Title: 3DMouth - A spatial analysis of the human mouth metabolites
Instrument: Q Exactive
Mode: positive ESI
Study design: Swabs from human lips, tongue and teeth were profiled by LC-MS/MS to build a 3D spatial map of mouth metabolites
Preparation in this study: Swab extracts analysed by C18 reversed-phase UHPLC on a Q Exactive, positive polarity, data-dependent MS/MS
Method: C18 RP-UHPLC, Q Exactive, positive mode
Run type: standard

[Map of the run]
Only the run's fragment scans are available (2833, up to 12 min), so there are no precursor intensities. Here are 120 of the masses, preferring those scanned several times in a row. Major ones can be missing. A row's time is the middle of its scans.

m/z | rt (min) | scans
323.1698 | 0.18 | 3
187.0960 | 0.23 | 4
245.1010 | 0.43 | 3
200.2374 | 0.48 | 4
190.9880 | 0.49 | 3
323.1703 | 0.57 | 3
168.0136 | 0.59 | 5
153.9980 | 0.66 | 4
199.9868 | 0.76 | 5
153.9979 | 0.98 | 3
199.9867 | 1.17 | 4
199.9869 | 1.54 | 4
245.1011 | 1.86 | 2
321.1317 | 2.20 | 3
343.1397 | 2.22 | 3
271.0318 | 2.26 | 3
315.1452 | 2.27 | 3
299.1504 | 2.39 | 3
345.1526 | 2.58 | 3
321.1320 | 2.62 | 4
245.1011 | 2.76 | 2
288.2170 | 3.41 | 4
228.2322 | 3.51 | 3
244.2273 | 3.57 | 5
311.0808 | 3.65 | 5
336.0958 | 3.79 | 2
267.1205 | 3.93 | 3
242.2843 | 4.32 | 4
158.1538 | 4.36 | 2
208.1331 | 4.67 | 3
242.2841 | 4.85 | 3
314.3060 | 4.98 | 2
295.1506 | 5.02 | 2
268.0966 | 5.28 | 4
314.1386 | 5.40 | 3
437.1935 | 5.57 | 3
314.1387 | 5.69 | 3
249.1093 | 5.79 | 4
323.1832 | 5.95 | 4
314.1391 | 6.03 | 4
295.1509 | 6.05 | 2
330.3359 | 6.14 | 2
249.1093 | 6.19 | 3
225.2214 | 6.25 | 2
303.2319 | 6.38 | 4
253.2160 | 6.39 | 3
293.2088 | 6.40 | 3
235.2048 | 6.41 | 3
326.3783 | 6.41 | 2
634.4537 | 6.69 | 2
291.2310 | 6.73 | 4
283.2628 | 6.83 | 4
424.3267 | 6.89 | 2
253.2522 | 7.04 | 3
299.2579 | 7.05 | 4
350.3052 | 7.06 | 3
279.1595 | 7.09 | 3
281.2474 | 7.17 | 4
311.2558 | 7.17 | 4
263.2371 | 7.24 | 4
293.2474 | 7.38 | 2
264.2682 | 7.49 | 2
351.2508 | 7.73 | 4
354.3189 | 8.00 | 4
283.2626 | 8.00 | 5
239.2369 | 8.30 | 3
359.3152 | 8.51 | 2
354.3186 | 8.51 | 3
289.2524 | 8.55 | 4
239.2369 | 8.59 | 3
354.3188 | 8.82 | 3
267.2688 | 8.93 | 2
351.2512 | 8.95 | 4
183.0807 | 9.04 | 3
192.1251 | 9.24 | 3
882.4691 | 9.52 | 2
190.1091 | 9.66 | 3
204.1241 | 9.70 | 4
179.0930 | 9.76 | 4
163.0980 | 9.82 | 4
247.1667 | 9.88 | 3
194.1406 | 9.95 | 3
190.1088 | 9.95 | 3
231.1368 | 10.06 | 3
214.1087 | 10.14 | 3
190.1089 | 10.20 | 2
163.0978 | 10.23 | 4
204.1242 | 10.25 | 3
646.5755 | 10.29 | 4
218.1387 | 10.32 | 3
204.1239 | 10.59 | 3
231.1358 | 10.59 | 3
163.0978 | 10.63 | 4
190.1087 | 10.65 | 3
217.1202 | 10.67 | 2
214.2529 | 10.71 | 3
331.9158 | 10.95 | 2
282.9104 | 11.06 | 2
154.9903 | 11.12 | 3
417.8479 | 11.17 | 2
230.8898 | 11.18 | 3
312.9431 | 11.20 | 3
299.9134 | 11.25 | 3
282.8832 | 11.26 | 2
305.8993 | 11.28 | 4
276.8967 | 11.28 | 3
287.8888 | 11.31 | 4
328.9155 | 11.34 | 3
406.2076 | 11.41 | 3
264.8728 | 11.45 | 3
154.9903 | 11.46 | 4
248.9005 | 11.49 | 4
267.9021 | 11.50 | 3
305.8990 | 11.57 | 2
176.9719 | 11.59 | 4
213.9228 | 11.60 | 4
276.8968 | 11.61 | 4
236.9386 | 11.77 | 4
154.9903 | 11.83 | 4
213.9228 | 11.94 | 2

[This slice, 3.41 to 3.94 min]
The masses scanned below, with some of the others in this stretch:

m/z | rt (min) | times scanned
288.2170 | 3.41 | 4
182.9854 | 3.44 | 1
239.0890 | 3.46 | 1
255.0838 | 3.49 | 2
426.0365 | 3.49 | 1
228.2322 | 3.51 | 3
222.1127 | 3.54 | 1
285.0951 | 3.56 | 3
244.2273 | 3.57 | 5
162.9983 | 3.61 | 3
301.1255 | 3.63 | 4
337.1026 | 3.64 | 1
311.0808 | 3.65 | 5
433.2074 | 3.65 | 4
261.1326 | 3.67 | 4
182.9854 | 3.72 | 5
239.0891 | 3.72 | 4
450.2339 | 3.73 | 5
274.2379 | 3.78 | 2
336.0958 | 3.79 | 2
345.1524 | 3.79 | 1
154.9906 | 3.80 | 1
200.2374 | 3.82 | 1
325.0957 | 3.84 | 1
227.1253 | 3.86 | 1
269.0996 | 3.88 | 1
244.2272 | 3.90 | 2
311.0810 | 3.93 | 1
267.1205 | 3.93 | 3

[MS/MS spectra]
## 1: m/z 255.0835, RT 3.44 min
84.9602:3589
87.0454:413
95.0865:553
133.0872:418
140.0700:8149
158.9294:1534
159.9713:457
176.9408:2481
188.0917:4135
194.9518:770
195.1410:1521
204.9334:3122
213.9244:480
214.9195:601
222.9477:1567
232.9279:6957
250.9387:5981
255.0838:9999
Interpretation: Small ions: 95.0865 C7H11+, 87.0454 C4H7O2+.

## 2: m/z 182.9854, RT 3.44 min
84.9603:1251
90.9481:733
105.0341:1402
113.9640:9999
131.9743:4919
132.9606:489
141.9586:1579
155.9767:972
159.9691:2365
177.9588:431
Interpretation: Likely inorganic or metal-containing ion. Confidence 0.80.

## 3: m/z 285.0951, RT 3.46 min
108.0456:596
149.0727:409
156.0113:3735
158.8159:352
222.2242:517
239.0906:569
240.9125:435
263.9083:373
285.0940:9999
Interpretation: Best ion formula, uncertain: C11H18NaO7+. Another ion of the same compound would help confirm this.

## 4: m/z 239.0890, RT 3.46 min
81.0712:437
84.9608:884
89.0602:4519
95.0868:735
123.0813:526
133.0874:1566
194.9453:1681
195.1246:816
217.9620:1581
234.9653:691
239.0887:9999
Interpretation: Small ions: 95.0868 C7H11+, 89.0602 C4H9O2+, 81.0712 C6H9+. Often a marker: 89.0602 (polyethylene glycol unit); isomers are possible.

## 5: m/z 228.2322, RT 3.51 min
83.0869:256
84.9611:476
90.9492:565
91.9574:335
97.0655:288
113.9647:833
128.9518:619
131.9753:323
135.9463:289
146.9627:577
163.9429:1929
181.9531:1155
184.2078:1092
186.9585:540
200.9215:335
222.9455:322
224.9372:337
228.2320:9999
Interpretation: Best ion formula, uncertain: C14H30NO+. A better scan would help confirm this.

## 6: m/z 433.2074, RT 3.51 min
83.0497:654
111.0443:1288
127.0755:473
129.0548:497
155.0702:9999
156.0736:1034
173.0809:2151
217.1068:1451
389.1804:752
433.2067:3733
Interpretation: Tentatively 1,4,7,14,17,20-hexaoxacyclohexacosane-8,13,21,26-tetrone, O=C1CCCCC(=O)OCCOCCOC(=O)CCCCC(=O)OCCOCCO1 (C20H32O10, [M+H]+). Confidence 0.67.
Structure candidates for C20H32O10 [M+H]+, most likely first: 67% 1,4,7,14,17,20-hexaoxacyclohexacosane-8,13,21,26-tetrone, O=C1CCCCC(=O)OCCOCCOC(=O)CCCCC(=O)OCCOCCO1 | 33% none of these
Peaks: m/z 83.0497 C5H7O+ | m/z 111.0443 C6H7O2+ | m/z 127.0755 C7H11O2+ | m/z 129.0548 C6H9O3+ | m/z 155.0702 C8H11O3+ | m/z 173.0809 C8H13O4+ | m/z 217.1068 C10H17O5+ | m/z 389.1804 C18H29O9+ loss of C2H4O | m/z 433.2067 precursor

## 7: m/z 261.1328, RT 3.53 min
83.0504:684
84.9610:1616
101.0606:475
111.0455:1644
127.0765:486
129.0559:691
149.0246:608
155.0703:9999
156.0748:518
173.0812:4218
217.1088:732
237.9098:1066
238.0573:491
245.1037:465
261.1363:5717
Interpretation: Probably not a sample metabolite as such: magnesium adduct ion, MgC12H19N3O2+. Confidence 0.65.

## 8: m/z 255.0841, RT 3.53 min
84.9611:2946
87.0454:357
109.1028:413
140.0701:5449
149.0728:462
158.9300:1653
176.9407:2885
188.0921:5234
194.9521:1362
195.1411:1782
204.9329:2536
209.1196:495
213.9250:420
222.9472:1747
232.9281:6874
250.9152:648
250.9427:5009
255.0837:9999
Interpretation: Small ions: 87.0454 C4H7O2+.

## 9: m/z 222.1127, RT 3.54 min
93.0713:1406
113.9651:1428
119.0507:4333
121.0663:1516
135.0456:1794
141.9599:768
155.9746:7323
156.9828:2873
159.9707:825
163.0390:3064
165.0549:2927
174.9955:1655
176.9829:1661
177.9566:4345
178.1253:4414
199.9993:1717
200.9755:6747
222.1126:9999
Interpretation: The ion is C12H16NO3+.

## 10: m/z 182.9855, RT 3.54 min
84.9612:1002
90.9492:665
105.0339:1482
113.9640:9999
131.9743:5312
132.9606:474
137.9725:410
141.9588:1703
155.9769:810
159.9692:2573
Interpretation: Likely inorganic or metal-containing ion. Confidence 0.80.

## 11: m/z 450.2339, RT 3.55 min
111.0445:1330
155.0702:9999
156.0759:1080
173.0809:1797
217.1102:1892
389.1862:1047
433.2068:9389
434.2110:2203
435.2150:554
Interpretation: Likely 1,4,7,14,17,20-hexaoxacyclohexacosane-8,13,21,26-tetrone, O=C1CCCCC(=O)OCCOCCOC(=O)CCCCC(=O)OCCOCCO1 (C20H32O10, [M+NH4]+). Confidence 0.74.
Structure candidates for C20H32O10 [M+NH4]+, most likely first: 74% 1,4,7,14,17,20-hexaoxacyclohexacosane-8,13,21,26-tetrone, O=C1CCCCC(=O)OCCOCCOC(=O)CCCCC(=O)OCCOCCO1 | 26% none of these
Peaks: m/z 111.0445 C6H7O2+ | m/z 155.0702 C8H11O3+ | m/z 173.0809 C8H13O4+ | m/z 433.2068 C20H33O10+ loss of NH3

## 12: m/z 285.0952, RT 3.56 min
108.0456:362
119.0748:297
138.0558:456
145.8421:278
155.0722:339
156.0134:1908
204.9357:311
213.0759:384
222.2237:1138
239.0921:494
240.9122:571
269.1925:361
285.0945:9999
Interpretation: Best ion formula, uncertain: C11H18NaO7+. Another ion of the same compound would help confirm this.

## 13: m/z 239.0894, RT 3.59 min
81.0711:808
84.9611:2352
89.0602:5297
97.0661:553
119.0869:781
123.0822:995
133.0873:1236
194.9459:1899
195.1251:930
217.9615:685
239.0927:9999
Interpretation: Small ions: 123.0822 C8H11O+, 97.0661 C6H9O+, 89.0602 C4H9O2+, 81.0711 C6H9+. Often a marker: 89.0602 (polyethylene glycol unit); isomers are possible.

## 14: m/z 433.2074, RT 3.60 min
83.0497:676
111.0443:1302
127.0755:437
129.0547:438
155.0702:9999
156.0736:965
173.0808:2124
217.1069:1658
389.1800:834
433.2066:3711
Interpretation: Tentatively 1,4,7,14,17,20-hexaoxacyclohexacosane-8,13,21,26-tetrone, O=C1CCCCC(=O)OCCOCCOC(=O)CCCCC(=O)OCCOCCO1 (C20H32O10, [M+H]+). Confidence 0.67.
Structure candidates for C20H32O10 [M+H]+, most likely first: 67% 1,4,7,14,17,20-hexaoxacyclohexacosane-8,13,21,26-tetrone, O=C1CCCCC(=O)OCCOCCOC(=O)CCCCC(=O)OCCOCCO1 | 33% none of these
Peaks: m/z 83.0497 C5H7O+ | m/z 111.0443 C6H7O2+ | m/z 127.0755 C7H11O2+ | m/z 129.0547 C6H9O3+ | m/z 155.0702 C8H11O3+ | m/z 173.0808 C8H13O4+ | m/z 217.1069 C10H17O5+ | m/z 389.1800 C18H29O9+ loss of C2H4O | m/z 433.2066 precursor

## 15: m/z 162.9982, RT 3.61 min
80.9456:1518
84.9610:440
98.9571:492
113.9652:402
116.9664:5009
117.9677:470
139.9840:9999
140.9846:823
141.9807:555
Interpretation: Likely inorganic or metal-containing ion. Confidence 0.80.

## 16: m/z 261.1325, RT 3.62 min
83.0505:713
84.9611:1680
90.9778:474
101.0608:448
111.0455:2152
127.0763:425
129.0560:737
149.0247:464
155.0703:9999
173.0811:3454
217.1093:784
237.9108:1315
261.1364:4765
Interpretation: Probably not a sample metabolite as such: magnesium adduct ion, MgC12H19N3O2+. Confidence 0.65.

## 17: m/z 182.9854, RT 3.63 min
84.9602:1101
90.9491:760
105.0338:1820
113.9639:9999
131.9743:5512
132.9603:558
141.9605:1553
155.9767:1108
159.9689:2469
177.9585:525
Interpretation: Likely inorganic or metal-containing ion. Confidence 0.80.

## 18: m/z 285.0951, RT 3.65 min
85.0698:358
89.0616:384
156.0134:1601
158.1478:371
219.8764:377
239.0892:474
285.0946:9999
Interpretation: The ion is C11H18NaO7+. Another ion of the same compound would help confirm this.

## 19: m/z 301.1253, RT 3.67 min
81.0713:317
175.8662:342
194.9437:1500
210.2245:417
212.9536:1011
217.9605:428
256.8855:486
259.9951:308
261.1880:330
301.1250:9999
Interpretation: Best ion formula, uncertain: C12H22NaO7+. Another ion of the same compound would help confirm this.

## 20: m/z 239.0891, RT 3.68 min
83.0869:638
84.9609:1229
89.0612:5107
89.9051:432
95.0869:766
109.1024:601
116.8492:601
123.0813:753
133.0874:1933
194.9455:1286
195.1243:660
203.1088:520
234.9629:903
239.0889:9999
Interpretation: Tentatively Lactone G (AA-DEG), O=C1CCCCC(=O)OCCOCCO1 (C10H16O5, [M+Na]+). Another ion of the same compound would help confirm this. Confidence 0.58.
Peaks: m/z 83.0869 C6H11+ | m/z 89.0612 C4H9O2+ | m/z 95.0869 C7H11+ | m/z 109.1024 C8H13+ | m/z 123.0813 C8H11O+ | m/z 133.0874 C6H13O3+ | m/z 239.0889 precursor

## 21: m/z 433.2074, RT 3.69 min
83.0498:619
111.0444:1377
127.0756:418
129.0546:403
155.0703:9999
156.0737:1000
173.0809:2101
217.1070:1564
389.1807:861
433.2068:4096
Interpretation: Tentatively 1,4,7,14,17,20-hexaoxacyclohexacosane-8,13,21,26-tetrone, O=C1CCCCC(=O)OCCOCCOC(=O)CCCCC(=O)OCCOCCO1 (C20H32O10, [M+H]+). Confidence 0.67. Class: Carboxylic acids and derivatives.
Structure candidates for C20H32O10 [M+H]+, most likely first: 67% 1,4,7,14,17,20-hexaoxacyclohexacosane-8,13,21,26-tetrone, O=C1CCCCC(=O)OCCOCCOC(=O)CCCCC(=O)OCCOCCO1 | 33% none of these
Peaks: m/z 83.0498 C5H7O+ | m/z 111.0444 C6H7O2+ | m/z 127.0756 C7H11O2+ | m/z 129.0546 C6H9O3+ | m/z 155.0703 C8H11O3+ | m/z 173.0809 C8H13O4+ | m/z 217.1070 C10H17O5+ | m/z 389.1807 C18H29O9+ loss of C2H4O | m/z 433.2068 precursor

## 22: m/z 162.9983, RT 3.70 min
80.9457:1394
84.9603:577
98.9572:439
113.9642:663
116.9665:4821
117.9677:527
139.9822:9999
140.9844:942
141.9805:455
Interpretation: Likely inorganic or metal-containing ion. Confidence 0.80.

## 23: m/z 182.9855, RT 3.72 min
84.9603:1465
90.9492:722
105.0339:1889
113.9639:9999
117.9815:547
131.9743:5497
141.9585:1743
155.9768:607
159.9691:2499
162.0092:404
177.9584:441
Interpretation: Likely inorganic or metal-containing ion. Confidence 0.80.

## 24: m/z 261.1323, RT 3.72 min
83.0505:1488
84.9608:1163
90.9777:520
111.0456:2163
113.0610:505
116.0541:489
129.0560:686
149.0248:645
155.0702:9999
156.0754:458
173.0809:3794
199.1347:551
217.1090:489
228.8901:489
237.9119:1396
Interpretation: Probably not a sample metabolite as such: magnesium adduct ion, MgC12H19N3O2+. Confidence 0.65.

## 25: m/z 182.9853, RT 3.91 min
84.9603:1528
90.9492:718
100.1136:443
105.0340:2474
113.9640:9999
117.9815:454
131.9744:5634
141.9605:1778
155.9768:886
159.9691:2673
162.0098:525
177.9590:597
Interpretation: Likely inorganic or metal-containing ion. Confidence 0.80.

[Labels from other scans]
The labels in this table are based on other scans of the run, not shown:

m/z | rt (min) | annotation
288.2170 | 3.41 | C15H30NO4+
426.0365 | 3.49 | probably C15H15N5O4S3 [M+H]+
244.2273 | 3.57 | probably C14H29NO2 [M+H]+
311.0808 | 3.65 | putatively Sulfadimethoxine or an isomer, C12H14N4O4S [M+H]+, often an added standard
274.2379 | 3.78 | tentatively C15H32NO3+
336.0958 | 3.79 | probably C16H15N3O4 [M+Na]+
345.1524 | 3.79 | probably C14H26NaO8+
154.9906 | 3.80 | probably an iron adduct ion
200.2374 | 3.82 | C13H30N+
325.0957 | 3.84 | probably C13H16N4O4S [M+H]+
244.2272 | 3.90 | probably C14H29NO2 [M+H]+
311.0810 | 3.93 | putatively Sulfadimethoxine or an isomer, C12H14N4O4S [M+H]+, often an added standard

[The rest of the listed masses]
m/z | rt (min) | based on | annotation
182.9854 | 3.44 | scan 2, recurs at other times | probably an inorganic or metal-containing ion (perhaps background, or a peak's tail)
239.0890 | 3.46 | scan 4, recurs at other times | unknown (perhaps background, or a peak's tail)
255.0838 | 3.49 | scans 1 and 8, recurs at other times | unknown (perhaps background, or a peak's tail)
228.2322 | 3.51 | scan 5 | tentatively C14H30NO+
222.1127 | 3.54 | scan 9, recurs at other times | probably C12H16NO3+ (perhaps background, or a peak's tail)
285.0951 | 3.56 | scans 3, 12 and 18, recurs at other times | tentatively C11H18NaO7+ (perhaps background, or a peak's tail)
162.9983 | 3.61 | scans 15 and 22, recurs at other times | probably an inorganic or metal-containing ion (perhaps background, or a peak's tail)
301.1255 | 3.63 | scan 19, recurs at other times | tentatively C12H22NaO7+ (perhaps background, or a peak's tail)
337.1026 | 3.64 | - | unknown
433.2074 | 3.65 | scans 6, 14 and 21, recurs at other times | tentatively 1,4,7,14,17,20-hexaoxacyclohexacosane-8,13,21,26-tetrone, C20H32O10 [M+H]+, usually a lab contaminant (perhaps background, or a peak's tail)
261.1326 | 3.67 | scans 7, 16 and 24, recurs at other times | probably a magnesium adduct ion (perhaps background, or a peak's tail)
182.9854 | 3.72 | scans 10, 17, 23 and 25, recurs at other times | probably an inorganic or metal-containing ion (perhaps background, or a peak's tail)
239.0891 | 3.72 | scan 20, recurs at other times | tentatively Lactone G (AA-DEG), C10H16O5 [M+Na]+, usually a lab contaminant (perhaps background, or a peak's tail)
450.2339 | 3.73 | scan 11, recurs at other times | likely 1,4,7,14,17,20-hexaoxacyclohexacosane-8,13,21,26-tetrone, C20H32O10 [M+NH4]+, usually a lab contaminant (perhaps background, or a peak's tail)
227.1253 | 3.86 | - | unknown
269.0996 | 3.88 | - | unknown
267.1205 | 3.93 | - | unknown